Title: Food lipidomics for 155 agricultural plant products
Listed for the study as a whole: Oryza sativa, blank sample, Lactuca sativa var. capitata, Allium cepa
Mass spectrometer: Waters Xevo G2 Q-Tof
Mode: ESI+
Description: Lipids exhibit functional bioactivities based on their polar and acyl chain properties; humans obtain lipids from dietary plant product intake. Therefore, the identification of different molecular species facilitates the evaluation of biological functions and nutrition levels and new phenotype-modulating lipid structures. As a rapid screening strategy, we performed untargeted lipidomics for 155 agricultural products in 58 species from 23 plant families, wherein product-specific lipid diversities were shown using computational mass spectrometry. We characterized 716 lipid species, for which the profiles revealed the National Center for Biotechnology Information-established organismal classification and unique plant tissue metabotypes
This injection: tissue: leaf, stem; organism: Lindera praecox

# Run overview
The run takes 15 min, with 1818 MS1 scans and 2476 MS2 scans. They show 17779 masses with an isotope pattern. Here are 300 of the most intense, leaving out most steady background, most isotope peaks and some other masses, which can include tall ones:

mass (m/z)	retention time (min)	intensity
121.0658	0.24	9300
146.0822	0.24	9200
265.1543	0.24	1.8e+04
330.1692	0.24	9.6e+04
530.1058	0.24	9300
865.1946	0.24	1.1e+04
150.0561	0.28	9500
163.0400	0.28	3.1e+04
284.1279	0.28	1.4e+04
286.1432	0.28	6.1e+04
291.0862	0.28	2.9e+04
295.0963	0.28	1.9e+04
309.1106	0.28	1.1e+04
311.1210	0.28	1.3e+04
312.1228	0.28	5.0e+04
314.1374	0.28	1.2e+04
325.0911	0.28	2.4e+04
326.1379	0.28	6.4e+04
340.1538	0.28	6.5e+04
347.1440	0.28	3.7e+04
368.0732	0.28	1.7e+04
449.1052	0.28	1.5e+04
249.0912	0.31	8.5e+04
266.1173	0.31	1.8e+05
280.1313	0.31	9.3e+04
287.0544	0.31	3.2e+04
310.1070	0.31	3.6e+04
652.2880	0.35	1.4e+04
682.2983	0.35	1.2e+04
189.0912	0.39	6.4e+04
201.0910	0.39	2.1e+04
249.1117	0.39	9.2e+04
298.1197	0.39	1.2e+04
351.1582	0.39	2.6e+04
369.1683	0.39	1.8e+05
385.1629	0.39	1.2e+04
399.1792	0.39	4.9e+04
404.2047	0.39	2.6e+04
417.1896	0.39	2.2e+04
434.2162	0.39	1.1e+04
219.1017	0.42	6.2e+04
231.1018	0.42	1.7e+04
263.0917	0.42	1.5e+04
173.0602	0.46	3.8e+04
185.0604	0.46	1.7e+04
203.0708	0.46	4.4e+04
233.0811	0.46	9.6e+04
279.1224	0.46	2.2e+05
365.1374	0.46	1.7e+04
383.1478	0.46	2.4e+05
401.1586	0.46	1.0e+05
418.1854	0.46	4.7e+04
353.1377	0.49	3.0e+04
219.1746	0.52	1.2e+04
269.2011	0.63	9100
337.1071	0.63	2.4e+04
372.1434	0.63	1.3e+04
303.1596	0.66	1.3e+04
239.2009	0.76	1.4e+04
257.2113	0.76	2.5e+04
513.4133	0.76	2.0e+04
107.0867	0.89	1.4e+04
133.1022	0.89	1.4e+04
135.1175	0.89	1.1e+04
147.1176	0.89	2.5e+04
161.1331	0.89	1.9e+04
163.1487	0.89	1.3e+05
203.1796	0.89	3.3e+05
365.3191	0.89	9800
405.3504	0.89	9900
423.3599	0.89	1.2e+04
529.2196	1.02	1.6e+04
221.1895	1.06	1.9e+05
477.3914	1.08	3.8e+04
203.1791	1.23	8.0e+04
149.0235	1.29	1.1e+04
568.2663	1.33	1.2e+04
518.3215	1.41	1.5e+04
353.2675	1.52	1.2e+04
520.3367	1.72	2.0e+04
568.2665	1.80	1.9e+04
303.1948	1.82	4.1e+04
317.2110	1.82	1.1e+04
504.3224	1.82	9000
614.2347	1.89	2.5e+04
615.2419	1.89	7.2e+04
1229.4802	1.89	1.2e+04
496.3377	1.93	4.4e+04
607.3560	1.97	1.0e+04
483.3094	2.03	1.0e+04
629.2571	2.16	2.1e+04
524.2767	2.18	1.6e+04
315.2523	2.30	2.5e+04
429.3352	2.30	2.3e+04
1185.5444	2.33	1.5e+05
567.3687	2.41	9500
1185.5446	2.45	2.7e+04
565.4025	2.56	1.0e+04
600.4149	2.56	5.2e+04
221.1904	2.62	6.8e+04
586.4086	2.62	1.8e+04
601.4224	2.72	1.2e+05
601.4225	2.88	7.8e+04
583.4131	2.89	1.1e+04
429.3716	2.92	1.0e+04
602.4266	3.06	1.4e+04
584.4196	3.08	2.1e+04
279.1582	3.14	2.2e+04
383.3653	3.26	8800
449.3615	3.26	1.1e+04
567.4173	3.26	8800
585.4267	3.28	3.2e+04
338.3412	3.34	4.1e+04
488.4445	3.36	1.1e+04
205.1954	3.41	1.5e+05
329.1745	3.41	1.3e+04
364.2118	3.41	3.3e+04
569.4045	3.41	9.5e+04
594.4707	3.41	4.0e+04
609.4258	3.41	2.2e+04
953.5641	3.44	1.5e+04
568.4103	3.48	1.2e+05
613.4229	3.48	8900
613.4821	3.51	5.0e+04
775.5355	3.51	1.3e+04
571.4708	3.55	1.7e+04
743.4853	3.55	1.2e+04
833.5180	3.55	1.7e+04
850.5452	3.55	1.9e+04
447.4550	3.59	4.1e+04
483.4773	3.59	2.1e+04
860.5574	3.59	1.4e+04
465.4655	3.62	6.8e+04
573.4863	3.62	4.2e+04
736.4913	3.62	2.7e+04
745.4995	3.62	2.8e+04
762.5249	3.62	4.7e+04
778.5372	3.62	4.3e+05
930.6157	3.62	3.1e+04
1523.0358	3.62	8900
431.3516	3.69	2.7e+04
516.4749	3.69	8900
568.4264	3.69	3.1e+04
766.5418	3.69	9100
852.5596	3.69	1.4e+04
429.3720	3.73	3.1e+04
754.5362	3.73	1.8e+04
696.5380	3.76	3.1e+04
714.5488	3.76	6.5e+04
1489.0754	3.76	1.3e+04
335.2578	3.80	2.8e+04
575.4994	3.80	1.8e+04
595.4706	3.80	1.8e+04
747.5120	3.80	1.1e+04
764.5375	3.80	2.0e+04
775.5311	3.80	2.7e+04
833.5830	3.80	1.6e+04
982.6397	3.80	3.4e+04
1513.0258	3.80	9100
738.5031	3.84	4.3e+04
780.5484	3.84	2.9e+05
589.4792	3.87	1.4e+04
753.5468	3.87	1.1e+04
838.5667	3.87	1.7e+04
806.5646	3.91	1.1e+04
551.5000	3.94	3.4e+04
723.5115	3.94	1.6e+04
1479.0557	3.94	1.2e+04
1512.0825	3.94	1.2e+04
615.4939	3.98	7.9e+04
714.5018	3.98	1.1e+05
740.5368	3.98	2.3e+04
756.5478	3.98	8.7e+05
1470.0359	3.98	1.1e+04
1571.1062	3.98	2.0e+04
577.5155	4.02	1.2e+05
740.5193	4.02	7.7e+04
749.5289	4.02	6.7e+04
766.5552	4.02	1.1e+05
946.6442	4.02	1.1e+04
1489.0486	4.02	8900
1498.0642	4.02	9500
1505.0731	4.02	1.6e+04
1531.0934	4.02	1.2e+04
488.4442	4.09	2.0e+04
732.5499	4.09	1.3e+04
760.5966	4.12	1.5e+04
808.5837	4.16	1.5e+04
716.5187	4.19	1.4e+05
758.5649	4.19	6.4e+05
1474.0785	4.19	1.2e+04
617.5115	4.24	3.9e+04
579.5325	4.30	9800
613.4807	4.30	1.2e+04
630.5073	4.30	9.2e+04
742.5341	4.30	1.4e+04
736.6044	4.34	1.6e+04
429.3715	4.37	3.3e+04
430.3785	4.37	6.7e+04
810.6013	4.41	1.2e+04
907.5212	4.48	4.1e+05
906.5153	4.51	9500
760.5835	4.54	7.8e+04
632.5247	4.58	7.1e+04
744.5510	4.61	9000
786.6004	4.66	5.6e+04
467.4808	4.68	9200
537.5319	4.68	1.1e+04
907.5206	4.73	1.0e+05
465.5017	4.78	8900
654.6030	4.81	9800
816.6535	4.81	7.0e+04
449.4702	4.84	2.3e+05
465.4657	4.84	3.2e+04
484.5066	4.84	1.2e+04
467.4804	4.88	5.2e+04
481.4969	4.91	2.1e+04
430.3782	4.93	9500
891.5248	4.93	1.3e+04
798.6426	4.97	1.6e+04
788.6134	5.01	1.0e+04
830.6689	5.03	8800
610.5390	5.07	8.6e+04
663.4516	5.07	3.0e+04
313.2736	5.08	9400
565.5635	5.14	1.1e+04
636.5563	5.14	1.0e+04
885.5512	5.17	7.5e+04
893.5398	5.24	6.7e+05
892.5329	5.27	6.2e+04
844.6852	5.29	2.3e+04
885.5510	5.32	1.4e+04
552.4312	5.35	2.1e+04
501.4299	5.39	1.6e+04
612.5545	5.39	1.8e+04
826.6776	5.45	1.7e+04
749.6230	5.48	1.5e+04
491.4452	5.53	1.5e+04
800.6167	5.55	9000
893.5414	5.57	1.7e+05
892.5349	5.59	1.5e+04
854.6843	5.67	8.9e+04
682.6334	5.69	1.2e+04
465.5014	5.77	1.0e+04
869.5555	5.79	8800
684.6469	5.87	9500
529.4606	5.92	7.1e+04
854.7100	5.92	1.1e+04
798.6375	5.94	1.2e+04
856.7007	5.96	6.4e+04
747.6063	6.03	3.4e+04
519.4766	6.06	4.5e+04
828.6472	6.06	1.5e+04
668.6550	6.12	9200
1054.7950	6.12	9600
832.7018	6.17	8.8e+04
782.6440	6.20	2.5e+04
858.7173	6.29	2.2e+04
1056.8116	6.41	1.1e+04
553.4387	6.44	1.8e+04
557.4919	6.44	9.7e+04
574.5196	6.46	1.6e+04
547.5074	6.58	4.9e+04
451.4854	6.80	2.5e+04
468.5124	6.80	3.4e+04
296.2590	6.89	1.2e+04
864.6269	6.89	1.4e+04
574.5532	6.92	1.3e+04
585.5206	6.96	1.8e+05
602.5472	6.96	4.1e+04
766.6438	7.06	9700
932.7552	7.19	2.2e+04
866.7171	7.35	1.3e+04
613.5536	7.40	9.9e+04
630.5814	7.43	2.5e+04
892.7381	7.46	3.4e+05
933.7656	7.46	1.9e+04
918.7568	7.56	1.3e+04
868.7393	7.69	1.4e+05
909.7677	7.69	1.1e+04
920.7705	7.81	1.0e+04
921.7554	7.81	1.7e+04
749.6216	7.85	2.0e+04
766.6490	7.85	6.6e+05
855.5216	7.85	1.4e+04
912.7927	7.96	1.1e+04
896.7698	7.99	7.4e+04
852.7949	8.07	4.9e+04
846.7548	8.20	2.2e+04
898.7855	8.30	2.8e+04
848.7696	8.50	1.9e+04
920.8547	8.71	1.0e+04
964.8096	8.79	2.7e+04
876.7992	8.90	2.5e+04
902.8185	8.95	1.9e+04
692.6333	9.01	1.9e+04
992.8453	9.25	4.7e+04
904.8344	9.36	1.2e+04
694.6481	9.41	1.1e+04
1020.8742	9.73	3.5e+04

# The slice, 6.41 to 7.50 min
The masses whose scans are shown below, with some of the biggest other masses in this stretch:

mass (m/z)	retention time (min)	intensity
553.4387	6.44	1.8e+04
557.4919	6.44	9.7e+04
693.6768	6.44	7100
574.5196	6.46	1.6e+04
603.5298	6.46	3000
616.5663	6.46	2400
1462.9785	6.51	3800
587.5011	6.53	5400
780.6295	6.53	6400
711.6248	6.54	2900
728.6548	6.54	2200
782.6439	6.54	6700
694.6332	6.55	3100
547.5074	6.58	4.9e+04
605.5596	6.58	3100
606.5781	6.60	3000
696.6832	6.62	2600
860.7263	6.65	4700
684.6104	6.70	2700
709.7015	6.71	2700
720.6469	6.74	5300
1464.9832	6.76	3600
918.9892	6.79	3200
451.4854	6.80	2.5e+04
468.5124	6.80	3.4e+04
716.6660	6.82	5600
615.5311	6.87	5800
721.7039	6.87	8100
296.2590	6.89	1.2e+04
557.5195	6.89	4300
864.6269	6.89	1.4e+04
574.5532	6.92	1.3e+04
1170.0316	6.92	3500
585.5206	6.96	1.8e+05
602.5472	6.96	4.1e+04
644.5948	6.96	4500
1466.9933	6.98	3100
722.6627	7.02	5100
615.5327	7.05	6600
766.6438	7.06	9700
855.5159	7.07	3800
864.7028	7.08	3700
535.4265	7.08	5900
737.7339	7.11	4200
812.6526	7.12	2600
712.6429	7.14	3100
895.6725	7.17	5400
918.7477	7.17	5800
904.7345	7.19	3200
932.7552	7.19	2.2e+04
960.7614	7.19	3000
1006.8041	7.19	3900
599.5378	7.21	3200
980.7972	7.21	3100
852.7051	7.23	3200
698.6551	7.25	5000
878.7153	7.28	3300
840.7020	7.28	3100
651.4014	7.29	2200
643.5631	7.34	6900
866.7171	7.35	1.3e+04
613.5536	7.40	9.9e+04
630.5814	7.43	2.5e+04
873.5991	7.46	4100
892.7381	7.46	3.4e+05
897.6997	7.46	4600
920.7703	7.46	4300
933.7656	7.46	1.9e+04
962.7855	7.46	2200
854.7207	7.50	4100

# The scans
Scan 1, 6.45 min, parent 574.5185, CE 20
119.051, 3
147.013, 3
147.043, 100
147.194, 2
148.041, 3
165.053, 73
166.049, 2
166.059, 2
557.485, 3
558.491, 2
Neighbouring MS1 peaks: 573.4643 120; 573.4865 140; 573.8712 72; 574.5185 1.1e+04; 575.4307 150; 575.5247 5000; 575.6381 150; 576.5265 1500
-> Ion C37H68NO3+, likely [M+NH4]+ of C37H64O3; structure open. Likely class: Cinnamic acids and derivatives. Another ion of the same compound would help confirm this.
Peaks:
- 147.043 C9H7O2+

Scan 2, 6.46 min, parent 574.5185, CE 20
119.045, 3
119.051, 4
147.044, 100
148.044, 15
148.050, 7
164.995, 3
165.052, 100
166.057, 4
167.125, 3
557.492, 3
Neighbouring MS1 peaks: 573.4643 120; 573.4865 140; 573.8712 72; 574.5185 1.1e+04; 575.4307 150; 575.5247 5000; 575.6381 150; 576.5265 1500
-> The ion is C37H68NO3+. Another ion of the same compound would help confirm this. Some main peaks are unassigned, so the spectrum may be mixed.

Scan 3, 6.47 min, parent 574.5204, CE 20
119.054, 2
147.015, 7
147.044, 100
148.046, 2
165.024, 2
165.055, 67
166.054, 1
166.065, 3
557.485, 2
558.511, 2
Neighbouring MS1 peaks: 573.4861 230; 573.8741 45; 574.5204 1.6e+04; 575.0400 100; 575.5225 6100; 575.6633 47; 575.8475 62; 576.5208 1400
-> Tentatively octacosyl 3-(4-hydroxyphenyl)prop-2-enoate, CCCCCCCCCCCCCCCCCCCCCCCCCCCCOC(=O)C=Cc1ccc(O)cc1 or a related isomer (C37H64O3, [M+NH4]+). Likely class: Cinnamic acids and derivatives.
Peaks:
- 147.044 C9H7O2+
- 165.055 C9H9O3+

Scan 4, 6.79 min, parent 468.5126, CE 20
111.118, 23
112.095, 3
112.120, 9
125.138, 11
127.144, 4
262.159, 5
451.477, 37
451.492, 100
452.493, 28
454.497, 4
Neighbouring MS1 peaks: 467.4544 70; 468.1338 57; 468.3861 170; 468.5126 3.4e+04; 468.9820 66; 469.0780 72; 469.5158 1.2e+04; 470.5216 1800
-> Tentative composition C31H66NO+. A better scan would help confirm this.

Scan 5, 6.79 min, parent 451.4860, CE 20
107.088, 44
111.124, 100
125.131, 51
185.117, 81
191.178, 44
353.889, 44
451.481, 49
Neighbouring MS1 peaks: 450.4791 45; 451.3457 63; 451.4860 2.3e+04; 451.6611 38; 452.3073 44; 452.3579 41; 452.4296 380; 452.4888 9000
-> Elutes with scan 4, and together they fit one molecule, C31H62O, as [M+NH4]+ there and [M+H]+ here. So this ion is probably C31H63O+.

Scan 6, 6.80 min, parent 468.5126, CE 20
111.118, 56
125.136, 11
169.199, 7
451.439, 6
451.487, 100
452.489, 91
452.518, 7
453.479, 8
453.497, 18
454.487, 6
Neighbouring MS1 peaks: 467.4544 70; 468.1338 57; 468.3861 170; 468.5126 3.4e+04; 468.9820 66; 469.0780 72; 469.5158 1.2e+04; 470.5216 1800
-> Tentative composition C31H66NO+. A better scan would help confirm this. Some main peaks are unassigned, so the spectrum may be mixed.

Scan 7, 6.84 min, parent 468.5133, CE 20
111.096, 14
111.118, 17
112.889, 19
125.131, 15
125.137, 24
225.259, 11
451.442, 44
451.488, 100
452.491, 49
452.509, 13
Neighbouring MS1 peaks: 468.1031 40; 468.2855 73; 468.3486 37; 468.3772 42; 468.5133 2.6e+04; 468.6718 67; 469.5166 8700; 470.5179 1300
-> Tentative composition C31H66NO+. Some main peaks are unassigned, so the spectrum may be mixed.

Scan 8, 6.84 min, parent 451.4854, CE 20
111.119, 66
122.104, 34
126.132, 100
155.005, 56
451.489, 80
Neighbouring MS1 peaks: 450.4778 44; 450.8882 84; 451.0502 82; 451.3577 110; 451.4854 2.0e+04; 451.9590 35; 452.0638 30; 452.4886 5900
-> Comes out with scan 4, and together they fit one molecule, C31H62O, as [M+NH4]+ there and [M+H]+ here. The ion is then C31H63O+.

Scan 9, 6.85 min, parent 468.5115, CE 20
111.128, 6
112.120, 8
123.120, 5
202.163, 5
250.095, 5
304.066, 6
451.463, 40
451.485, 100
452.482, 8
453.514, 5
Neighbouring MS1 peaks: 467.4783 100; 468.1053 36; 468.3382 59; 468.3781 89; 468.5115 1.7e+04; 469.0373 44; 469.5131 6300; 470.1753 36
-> Tentative composition C31H66NO+. A better scan would help confirm this.
Peaks:
- 451.485 C31H63O+ (NH3 lost)
- 452.482 C30H62NO+ (CH4 lost)

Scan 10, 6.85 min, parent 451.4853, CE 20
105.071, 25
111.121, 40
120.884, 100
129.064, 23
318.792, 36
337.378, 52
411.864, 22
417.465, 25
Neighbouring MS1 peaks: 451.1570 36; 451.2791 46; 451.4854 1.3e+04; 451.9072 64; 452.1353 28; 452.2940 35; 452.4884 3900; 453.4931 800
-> Comes out with scan 4, and the two masses fit one molecule, C31H62O, as [M+NH4]+ there and [M+H]+ here. That would make the ion C31H63O+.

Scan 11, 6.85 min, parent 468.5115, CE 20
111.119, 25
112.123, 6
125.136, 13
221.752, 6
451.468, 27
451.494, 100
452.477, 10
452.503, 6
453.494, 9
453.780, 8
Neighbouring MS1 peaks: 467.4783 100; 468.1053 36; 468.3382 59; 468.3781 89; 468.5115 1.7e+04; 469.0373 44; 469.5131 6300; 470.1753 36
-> Tentative composition C31H66NO+. A better scan would help confirm this. Some main peaks are unassigned, so the spectrum may be mixed.

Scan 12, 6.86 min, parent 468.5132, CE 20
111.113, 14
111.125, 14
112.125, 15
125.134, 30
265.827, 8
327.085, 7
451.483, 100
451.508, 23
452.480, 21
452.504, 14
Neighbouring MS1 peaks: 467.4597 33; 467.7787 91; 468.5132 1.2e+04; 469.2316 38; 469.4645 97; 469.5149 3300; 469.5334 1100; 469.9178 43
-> Tentative composition C31H66NO+. A better scan would help confirm this.

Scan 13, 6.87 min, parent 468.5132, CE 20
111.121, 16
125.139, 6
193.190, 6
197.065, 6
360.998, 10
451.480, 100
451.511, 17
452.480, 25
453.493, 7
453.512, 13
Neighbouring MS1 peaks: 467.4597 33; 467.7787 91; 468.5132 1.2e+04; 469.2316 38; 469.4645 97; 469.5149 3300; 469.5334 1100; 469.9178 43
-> Tentative composition C31H66NO+.

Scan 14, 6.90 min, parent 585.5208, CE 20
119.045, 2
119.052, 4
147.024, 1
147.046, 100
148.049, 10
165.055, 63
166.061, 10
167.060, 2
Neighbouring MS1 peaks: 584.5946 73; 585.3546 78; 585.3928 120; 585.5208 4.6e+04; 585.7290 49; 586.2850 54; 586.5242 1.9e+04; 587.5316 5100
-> Tentative composition C39H69O3+. Some main peaks are unassigned, so the spectrum may be mixed.

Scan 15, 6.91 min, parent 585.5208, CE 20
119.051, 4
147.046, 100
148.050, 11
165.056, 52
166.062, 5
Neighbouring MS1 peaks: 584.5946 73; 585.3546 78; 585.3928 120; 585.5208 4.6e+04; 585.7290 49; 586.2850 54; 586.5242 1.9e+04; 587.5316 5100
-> Tentative composition C39H69O3+. Another ion of the same compound would help confirm this. Some main peaks are unassigned, so the spectrum may be mixed.

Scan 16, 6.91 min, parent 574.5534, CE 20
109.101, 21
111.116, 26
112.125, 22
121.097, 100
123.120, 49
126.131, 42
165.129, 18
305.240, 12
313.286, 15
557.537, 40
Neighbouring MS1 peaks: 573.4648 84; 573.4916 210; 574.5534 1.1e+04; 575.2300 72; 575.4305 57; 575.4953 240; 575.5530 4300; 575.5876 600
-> Tentative composition C38H72NO2+. Some main peaks are unassigned, so the spectrum may be mixed.

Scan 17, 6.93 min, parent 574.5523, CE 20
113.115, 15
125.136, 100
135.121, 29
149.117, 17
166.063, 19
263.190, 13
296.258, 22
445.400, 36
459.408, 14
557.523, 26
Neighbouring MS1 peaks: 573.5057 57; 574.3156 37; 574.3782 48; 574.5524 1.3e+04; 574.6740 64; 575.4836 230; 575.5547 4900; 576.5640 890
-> Tentative composition C38H72NO2+. A better scan would help confirm this. Some main peaks are unassigned, so the spectrum may be mixed.

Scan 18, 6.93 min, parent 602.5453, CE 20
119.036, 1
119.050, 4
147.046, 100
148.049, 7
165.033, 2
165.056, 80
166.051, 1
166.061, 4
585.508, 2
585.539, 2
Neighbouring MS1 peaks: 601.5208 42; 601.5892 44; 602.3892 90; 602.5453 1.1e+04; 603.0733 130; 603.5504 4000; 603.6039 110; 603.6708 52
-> The ion is C39H72NO3+. Some main peaks are unassigned, so the spectrum may be mixed.

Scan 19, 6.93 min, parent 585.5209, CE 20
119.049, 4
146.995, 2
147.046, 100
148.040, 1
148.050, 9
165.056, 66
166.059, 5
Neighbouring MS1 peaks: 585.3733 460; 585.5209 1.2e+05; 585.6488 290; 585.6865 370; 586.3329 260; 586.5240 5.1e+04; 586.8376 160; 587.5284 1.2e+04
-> Tentative composition C39H69O3+. Another ion of the same compound would help confirm this. Some main peaks are unassigned, so the spectrum may be mixed.

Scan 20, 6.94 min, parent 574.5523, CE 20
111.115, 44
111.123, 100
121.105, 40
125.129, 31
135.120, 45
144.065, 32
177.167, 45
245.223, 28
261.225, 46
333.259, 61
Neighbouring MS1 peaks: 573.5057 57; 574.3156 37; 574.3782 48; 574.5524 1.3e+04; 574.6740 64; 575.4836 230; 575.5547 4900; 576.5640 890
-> Tentative composition C38H72NO2+. A better scan would help confirm this. Some main peaks are unassigned, so the spectrum may be mixed.

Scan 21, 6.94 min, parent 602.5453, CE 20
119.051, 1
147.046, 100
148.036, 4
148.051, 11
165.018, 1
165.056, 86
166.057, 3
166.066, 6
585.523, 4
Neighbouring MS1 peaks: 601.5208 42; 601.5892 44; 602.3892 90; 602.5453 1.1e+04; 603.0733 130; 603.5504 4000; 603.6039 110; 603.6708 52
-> The ion is C39H72NO3+. Some main peaks are unassigned, so the spectrum may be mixed.

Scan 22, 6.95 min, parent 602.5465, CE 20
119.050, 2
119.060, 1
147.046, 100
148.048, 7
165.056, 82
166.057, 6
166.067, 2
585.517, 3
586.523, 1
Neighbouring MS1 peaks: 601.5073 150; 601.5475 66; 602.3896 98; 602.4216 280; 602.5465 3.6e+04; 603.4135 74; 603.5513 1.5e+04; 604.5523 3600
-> Tentative composition C39H72NO3+. Another ion of the same compound would help confirm this. Some main peaks are unassigned, so the spectrum may be mixed.

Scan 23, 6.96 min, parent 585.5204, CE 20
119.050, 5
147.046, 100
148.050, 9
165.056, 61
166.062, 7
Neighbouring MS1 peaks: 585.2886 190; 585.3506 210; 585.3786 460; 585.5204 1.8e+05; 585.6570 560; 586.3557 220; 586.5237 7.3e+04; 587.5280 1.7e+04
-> Ion C39H69O3+, likely [M+H]+ of C39H68O3; structure open. Some main peaks are unassigned, so the spectrum may be mixed.

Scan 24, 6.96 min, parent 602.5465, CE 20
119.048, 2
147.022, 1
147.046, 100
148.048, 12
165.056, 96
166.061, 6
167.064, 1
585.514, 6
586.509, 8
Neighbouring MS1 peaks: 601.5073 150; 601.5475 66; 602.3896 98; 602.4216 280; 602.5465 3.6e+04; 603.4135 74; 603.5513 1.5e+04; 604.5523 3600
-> Appears at about the same time as scan 23, and the two masses fit one molecule, C39H68O3, as [M+H]+ there and [M+NH4]+ here. The ion is then C39H72NO3+.

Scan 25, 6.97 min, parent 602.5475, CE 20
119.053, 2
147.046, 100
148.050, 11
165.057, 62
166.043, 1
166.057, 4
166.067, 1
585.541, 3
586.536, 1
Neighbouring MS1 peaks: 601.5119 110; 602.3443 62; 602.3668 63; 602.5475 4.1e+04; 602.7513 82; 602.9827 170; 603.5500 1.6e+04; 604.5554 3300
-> Appears at about the same time as scan 23, and the two masses fit one molecule, C39H68O3, as [M+H]+ there and [M+NH4]+ here. That would make the ion C39H72NO3+.

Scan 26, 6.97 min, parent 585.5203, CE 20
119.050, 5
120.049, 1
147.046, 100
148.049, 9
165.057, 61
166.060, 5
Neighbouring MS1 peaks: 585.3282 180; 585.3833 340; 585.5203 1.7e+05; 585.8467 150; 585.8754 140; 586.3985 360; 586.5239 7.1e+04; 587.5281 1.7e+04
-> Tentative composition C39H69O3+. Another ion of the same compound would help confirm this. Some main peaks are unassigned, so the spectrum may be mixed.

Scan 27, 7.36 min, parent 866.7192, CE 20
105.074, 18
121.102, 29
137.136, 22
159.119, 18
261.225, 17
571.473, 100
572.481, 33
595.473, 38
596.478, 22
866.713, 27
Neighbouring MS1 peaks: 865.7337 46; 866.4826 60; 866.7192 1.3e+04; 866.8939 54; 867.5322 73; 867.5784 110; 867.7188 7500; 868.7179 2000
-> Lipid: TG 52:7 (C55H92O6, [M+NH4]+). Sum composition; the individual chains are not resolved.
Peaks:
- 571.473 C37H63O4+
- 572.481 C37H64O4+•
- 595.473 C39H63O4+
- 596.478 C39H64O4+•
- 866.713 C55H96NO6+ (precursor)

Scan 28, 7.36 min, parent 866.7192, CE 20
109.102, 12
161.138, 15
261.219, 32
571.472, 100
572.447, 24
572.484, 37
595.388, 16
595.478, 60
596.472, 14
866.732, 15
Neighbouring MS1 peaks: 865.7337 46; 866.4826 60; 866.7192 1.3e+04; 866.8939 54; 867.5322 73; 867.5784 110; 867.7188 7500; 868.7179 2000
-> The ion is C55H96NO6+. Likely class: Glycerolipids.
Peaks:
- 109.102 C8H13+
- 571.472 C37H63O4+
- 572.447 C36H60O5+•
- 572.484 C37H64O4+•
- 595.478 C35H65NO6+•
- 866.732 C55H96NO6+ (precursor)

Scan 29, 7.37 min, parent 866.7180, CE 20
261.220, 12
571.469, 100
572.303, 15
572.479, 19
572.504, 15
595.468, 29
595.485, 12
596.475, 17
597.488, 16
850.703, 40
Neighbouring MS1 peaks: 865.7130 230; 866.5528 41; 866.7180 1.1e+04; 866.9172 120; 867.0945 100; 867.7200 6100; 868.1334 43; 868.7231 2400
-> triacylglycerol; TG 52:7; C55H92O6; [M+NH4]+. Sum composition; the individual chains are not resolved.
Peaks:
- 261.220 C18H29O+
- 571.469 C37H63O4+
- 572.479 C37H64O4+•
- 572.504 C37H66NO3+
- 597.488 C39H65O4+
- 850.703 C55H94O6+•

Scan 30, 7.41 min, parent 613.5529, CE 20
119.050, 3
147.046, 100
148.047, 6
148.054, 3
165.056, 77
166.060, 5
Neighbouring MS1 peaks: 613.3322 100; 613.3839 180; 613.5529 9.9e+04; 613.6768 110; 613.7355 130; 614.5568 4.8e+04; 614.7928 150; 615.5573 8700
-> Tentative composition C41H73O3+. Another ion of the same compound would help confirm this. Some main peaks are unassigned, so the spectrum may be mixed.

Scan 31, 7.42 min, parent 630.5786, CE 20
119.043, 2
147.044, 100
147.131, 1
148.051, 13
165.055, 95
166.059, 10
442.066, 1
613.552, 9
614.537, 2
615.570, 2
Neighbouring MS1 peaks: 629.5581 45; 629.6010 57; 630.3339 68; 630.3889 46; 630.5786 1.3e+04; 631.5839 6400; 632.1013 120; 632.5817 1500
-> Ion C41H76NO3+, likely [M+NH4]+ of C41H72O3; structure open. Likely class: Cinnamic acids and derivatives.
Peaks:
- 147.044 C9H7O2+
- 148.051 C9H8O2+•
- 165.055 C9H9O3+
- 613.552 C41H73O3+ (NH3 lost)
Chance of each structure for C41H72O3 [M+NH4]+:
- Randilongin, CCCCCCCCCCCCCCCCCCCCCCCCCCCCCCCCOC(=O)C=Cc1ccc(O)cc1 46%
- not listed 54%

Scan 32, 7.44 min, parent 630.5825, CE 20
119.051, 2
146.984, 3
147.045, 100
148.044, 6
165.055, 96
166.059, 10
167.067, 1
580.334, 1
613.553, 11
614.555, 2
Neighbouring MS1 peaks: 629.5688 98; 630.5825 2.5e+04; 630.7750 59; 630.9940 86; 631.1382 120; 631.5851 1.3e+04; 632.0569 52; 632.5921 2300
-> Ion C41H76NO3+, likely [M+NH4]+ of C41H72O3; structure open. Likely class: Cinnamic acids and derivatives.
Peaks:
- 147.045 C9H7O2+
- 165.055 C9H9O3+
- 613.553 C41H73O3+ (NH3 lost)
Chance of each structure for C41H72O3 [M+NH4]+:
- Randilongin, CCCCCCCCCCCCCCCCCCCCCCCCCCCCCCCCOC(=O)C=Cc1ccc(O)cc1 46%
- not listed 54%

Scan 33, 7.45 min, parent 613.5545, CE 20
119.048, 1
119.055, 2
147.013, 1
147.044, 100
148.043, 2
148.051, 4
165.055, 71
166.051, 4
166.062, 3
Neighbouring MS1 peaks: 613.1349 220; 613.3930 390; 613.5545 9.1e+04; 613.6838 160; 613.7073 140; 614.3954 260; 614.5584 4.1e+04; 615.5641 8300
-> Appears at about the same time as scan 31, and the two masses fit one molecule, C41H72O3, as [M+NH4]+ there and [M+H]+ here. The ion is then C41H73O3+.
Peaks:
- 147.044 C9H7O2+
- 165.055 C9H9O3+
Chance of each structure for C41H72O3 [M+H]+:
- Randilongin, CCCCCCCCCCCCCCCCCCCCCCCCCCCCCCCCOC(=O)C=Cc1ccc(O)cc1 48%
- not listed 52%

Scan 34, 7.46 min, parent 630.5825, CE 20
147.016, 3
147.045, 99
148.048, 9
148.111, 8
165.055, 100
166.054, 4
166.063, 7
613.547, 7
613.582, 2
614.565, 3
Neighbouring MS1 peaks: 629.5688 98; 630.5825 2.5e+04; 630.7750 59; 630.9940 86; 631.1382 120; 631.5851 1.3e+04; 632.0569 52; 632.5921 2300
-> Ion C41H76NO3+, likely [M+NH4]+ of C41H72O3; structure open. Likely class: Cinnamic acids and derivatives.
Peaks:
- 147.045 C9H7O2+
- 165.055 C9H9O3+
Chance of each structure for C41H72O3 [M+NH4]+:
- Randilongin, CCCCCCCCCCCCCCCCCCCCCCCCCCCCCCCCOC(=O)C=Cc1ccc(O)cc1 46%
- not listed 54%

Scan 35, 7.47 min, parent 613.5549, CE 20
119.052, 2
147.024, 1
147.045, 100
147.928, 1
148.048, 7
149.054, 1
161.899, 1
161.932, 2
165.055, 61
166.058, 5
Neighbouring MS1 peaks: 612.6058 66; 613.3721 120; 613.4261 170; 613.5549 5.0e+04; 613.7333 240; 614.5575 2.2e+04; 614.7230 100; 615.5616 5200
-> Comes out with scan 31, and together they fit one molecule, C41H72O3, as [M+NH4]+ there and [M+H]+ here. The ion is then C41H73O3+.
Peaks:
- 147.045 C9H7O2+
- 165.055 C9H9O3+
Chance of each structure for C41H72O3 [M+H]+:
- Randilongin, CCCCCCCCCCCCCCCCCCCCCCCCCCCCCCCCOC(=O)C=Cc1ccc(O)cc1 48%
- not listed 52%

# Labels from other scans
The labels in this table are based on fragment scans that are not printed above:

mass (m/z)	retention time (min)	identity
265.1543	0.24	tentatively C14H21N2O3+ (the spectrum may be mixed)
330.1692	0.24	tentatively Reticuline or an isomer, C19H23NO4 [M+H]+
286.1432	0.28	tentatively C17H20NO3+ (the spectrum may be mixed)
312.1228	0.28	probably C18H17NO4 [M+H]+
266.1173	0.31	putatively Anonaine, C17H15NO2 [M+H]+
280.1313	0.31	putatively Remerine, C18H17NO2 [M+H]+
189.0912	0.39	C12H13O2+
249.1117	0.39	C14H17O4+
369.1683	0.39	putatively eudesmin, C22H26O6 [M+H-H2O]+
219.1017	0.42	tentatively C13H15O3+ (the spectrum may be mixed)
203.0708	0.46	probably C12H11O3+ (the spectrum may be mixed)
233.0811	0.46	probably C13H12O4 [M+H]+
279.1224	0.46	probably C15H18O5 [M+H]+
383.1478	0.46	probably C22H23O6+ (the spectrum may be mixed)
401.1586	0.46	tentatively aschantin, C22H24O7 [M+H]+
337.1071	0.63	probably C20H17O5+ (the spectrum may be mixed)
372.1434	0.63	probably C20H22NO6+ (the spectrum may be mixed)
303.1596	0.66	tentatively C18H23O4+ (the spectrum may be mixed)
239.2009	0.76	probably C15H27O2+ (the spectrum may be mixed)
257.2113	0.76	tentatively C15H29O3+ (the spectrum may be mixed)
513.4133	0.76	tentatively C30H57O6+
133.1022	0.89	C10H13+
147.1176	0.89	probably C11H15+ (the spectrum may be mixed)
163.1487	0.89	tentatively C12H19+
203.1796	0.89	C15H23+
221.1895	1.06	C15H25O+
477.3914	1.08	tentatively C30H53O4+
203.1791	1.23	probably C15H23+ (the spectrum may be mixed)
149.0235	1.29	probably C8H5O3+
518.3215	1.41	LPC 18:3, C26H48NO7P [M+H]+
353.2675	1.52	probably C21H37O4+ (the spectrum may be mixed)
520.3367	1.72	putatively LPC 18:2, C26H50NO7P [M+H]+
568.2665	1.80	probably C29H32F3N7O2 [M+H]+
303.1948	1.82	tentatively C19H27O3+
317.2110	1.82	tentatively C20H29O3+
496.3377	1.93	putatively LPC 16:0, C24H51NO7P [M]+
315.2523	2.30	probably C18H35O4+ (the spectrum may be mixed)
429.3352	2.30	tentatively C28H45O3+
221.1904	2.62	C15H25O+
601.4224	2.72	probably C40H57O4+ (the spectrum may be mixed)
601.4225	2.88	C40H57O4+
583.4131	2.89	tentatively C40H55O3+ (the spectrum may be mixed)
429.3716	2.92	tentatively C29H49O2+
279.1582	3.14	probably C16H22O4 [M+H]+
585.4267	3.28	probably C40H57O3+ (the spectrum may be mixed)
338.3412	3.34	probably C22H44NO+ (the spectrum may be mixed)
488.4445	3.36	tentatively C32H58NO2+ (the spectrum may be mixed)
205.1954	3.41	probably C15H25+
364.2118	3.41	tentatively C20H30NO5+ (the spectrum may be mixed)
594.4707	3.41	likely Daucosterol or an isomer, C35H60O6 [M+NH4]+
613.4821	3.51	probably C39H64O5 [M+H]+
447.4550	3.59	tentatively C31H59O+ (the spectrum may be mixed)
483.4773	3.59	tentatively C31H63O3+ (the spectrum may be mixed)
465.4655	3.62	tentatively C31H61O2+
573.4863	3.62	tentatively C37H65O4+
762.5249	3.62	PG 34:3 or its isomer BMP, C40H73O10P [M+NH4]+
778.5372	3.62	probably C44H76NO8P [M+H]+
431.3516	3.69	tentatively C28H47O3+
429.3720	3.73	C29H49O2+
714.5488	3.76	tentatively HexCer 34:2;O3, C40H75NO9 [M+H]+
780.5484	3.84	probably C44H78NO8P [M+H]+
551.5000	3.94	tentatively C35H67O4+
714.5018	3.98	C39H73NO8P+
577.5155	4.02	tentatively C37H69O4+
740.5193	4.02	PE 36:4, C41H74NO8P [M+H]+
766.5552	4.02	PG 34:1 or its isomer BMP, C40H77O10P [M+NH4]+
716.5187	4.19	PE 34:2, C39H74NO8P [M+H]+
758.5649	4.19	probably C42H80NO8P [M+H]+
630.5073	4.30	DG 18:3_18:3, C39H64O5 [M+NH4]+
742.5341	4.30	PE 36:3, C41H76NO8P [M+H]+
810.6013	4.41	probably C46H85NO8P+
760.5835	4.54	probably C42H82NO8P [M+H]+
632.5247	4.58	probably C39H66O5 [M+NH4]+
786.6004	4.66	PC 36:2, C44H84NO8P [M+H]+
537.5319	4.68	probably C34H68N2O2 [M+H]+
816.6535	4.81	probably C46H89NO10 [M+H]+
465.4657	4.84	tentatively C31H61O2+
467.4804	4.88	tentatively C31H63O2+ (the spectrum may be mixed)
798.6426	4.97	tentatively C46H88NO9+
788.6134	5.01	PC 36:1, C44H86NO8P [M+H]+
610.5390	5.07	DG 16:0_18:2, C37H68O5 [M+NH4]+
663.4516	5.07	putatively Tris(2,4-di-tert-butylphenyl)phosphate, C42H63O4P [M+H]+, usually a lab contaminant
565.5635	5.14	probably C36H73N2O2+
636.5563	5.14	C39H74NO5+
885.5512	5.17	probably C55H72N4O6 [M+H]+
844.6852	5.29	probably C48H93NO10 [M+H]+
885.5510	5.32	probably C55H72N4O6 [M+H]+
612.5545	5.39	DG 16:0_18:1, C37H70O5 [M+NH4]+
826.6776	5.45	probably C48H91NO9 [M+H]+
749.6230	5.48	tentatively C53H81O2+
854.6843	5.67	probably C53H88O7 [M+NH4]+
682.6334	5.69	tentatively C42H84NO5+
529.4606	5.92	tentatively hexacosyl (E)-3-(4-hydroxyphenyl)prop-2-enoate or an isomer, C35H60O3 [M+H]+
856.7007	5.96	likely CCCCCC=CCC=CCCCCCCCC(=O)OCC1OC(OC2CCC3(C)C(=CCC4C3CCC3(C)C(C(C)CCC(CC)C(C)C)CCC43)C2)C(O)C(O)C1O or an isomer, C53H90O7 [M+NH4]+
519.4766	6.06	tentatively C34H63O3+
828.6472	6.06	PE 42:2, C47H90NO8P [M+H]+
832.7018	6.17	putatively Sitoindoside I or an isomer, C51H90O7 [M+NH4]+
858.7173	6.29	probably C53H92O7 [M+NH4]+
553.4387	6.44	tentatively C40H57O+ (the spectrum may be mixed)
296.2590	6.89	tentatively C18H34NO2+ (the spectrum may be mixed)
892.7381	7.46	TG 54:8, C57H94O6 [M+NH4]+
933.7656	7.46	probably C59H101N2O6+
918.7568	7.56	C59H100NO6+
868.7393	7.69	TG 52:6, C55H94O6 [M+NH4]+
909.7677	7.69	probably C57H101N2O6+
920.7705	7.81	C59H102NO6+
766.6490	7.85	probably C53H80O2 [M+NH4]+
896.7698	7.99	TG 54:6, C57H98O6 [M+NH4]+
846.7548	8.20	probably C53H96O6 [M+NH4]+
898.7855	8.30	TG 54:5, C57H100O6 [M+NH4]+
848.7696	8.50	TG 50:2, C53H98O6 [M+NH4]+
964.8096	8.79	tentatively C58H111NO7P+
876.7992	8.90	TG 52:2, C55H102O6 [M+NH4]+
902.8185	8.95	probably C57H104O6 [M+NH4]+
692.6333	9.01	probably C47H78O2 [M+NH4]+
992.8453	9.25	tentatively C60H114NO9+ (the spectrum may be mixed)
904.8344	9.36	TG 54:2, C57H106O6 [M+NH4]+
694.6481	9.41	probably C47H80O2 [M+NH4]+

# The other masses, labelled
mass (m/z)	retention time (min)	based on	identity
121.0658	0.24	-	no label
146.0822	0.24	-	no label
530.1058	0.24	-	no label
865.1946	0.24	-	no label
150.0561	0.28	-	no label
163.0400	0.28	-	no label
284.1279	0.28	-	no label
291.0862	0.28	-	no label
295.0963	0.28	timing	probably [M+H-NH3]+ of the molecule that gives 312.1228 (C18H17NO4)
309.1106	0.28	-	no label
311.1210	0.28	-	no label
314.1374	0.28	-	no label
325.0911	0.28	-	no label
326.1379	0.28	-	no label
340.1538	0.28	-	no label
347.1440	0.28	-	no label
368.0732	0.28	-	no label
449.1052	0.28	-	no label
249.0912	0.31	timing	probably [M+H-NH3]+ of the molecule that gives 266.1173 (putatively Anonaine)
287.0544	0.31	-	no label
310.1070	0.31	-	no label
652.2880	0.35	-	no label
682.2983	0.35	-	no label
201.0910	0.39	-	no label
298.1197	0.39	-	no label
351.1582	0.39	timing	probably [M+H-2H2O]+ of the molecule that gives 369.1683 (putatively eudesmin)
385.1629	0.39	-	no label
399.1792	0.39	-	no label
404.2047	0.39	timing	probably [M+NH4]+ of the molecule that gives 369.1683 (putatively eudesmin)
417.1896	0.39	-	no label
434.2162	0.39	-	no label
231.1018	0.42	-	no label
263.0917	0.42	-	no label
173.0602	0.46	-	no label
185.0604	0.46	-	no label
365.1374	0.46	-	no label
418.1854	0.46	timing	probably [M+NH4]+ of the molecule that gives 401.1586 (tentatively aschantin)
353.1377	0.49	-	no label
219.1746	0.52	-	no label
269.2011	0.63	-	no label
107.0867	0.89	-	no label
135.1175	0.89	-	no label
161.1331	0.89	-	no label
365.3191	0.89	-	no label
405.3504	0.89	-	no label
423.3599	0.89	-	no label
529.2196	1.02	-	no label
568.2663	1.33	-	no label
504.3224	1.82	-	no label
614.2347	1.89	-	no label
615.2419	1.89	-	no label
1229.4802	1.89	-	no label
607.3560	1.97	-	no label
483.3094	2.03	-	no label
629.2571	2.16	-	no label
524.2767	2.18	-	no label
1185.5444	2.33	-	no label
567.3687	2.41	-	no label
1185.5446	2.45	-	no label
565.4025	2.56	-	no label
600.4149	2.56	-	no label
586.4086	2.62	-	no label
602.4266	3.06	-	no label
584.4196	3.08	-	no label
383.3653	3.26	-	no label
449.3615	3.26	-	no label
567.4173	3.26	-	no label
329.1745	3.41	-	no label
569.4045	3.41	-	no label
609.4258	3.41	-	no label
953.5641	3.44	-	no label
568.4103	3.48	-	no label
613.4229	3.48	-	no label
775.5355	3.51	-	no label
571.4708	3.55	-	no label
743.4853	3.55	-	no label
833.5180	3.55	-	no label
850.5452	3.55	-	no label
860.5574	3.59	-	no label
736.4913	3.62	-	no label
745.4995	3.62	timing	probably [M+H]+ of the molecule that gives 762.5249 (PG 34:3 or its isomer BMP)
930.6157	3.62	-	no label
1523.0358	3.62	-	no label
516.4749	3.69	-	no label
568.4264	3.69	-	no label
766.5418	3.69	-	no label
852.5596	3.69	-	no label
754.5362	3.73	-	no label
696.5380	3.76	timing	probably [M+H-H2O]+ of the molecule that gives 714.5488 (tentatively HexCer 34:2;O3)
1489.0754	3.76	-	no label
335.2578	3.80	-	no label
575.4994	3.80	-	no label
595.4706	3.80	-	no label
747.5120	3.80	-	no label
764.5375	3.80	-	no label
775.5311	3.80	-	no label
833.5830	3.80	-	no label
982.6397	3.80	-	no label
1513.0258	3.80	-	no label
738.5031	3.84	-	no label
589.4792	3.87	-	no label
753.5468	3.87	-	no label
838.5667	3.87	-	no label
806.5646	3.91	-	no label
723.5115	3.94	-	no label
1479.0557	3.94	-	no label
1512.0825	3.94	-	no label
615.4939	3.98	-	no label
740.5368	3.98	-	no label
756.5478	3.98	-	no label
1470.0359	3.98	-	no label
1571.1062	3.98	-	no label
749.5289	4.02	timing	probably [M+H]+ of the molecule that gives 766.5552 (PG 34:1 or its isomer BMP)
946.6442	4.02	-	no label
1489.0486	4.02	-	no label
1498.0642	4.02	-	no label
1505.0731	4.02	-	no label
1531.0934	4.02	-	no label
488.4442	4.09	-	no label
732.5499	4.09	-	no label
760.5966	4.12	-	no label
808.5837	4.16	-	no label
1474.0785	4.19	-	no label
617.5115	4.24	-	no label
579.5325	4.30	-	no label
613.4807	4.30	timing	probably [M+H]+ of the molecule that gives 630.5073 (DG 18:3_18:3)
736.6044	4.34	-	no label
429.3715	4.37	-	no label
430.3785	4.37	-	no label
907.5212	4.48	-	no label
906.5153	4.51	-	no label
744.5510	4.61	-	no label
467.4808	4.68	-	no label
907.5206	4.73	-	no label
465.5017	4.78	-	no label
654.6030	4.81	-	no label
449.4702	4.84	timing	probably [M+H-H2O]+ of the molecule that gives 467.4804 (tentatively C31H62O2)
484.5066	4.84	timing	probably [M+NH4]+ of the molecule that gives 467.4804 (tentatively C31H62O2)
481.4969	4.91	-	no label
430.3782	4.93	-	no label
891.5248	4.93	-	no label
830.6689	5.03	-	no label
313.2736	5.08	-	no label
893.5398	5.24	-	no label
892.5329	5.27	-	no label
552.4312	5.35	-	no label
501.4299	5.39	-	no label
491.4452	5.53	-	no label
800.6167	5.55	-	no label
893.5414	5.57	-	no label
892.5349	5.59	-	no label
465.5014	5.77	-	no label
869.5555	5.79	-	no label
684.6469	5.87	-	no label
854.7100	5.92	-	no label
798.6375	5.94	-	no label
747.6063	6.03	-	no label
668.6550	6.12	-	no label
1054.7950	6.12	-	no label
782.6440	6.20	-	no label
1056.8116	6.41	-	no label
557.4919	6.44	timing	probably [M+H]+ of the molecule that gives 574.5196 (tentatively octacosyl 3-(4-hydroxyphenyl)prop-2-enoate or an isomer)
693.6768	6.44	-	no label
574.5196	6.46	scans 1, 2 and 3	tentatively octacosyl 3-(4-hydroxyphenyl)prop-2-enoate or an isomer, C37H64O3 [M+NH4]+
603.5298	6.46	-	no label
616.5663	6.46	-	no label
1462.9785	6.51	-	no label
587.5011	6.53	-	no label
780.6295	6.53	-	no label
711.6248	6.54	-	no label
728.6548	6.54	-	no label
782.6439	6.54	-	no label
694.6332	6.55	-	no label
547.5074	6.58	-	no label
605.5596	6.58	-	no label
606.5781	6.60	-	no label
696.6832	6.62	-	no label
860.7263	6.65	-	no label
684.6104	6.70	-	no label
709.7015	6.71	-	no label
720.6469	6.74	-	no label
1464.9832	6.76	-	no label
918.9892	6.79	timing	probably [2M+NH4]+ of the molecule that gives 468.5124 (tentatively C31H62O)
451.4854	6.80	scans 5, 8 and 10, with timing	probably [M+H]+ of the molecule that gives 468.5124 (tentatively C31H62O)
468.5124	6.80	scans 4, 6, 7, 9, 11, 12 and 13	tentatively C31H66NO+, which with 451.4854 and 918.9892 fits [M+NH4]+ of C31H62O
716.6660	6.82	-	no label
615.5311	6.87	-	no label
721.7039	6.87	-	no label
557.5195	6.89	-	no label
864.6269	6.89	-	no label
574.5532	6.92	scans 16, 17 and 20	tentatively C38H72NO2+ (the spectrum may be mixed)
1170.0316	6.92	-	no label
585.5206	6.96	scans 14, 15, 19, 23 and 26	probably C39H68O3 [M+H]+ (the spectrum may be mixed)
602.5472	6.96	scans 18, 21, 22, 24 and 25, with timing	probably [M+NH4]+ of the molecule that gives 585.5206 (C39H68O3)
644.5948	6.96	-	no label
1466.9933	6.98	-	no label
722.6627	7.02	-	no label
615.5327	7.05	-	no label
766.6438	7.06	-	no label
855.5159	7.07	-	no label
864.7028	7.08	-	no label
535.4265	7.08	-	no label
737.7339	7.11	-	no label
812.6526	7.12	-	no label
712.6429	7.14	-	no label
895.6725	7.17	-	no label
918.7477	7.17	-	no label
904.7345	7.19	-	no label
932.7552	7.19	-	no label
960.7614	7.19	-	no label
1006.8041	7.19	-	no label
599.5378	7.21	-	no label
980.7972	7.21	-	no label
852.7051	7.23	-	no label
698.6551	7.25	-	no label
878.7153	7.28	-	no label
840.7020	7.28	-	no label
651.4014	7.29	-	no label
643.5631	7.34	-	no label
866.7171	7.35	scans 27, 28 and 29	TG 52:7, C55H92O6 [M+NH4]+
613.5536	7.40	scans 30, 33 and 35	probably C41H72O3 [M+H]+
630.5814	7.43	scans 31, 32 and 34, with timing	probably [M+NH4]+ of the molecule that gives 613.5536 (C41H72O3)
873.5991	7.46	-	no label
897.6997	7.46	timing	probably [M+Na]+ of the molecule that gives 892.7381 (TG 54:8)
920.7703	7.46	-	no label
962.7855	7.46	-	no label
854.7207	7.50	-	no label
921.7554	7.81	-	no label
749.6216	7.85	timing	probably [M+H]+ of the molecule that gives 766.6490 (C53H80O2)
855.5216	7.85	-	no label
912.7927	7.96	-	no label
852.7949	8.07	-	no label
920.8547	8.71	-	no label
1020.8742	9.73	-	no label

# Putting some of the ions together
- At 0.28 min, 2 masses probably come from one molecule, C18H17NO4: 312.1228 [M+H]+ and 295.0963 [M+H-NH3]+.
- At 0.31 min, 2 masses probably come from one molecule, putatively Anonaine (C17H15NO2): 266.1173 [M+H]+ and 249.0912 [M+H-NH3]+.
- At 0.39 min, 3 masses probably come from one molecule, putatively eudesmin (C22H26O6): 369.1683 [M+H-H2O]+, 404.2047 [M+NH4]+ and 351.1582 [M+H-2H2O]+.
- At 0.46 min, 2 masses probably come from one molecule, tentatively aschantin (C22H24O7): 401.1586 [M+H]+ and 418.1854 [M+NH4]+.
- At 3.62 min, 2 masses probably come from one molecule, PG 34:3 or its isomer BMP (C40H73O10P): 762.5249 [M+NH4]+ and 745.4995 [M+H]+.
- At 3.76 min, 2 masses probably come from one molecule, tentatively HexCer 34:2;O3 (C40H75NO9): 714.5488 [M+H]+ and 696.5380 [M+H-H2O]+.
- At 4.02 min, 2 masses probably come from one molecule, PG 34:1 or its isomer BMP (C40H77O10P): 766.5552 [M+NH4]+ and 749.5289 [M+H]+.
- At 4.30 min, 2 masses probably come from one molecule, DG 18:3_18:3 (C39H64O5): 630.5073 [M+NH4]+ and 613.4807 [M+H]+.
- At 4.88 min, 3 masses probably come from one molecule, C31H62O2: 467.4804 [M+H]+, 484.5066 [M+NH4]+ and 449.4702 [M+H-H2O]+.
- At 6.46 min, 2 masses probably come from one molecule, tentatively octacosyl 3-(4-hydroxyphenyl)prop-2-enoate or an isomer (C37H64O3): 574.5196 [M+NH4]+ and 557.4919 [M+H]+.
- At 6.80 min, 3 masses probably come from one molecule, C31H62O: 468.5124 [M+NH4]+, 451.4854 [M+H]+ and 918.9892 [2M+NH4]+.
- At 6.96 min, 2 masses probably come from one molecule, C39H68O3: 585.5206 [M+H]+ and 602.5472 [M+NH4]+.
- At 7.40 min, 2 masses probably come from one molecule, C41H72O3: 613.5536 [M+H]+ and 630.5814 [M+NH4]+.
- At 7.46 min, 2 masses probably come from one molecule, TG 54:8 (C57H94O6): 892.7381 [M+NH4]+ and 897.6997 [M+Na]+.
- At 7.85 min, 2 masses probably come from one molecule, C53H80O2: 766.6490 [M+NH4]+ and 749.6216 [M+H]+.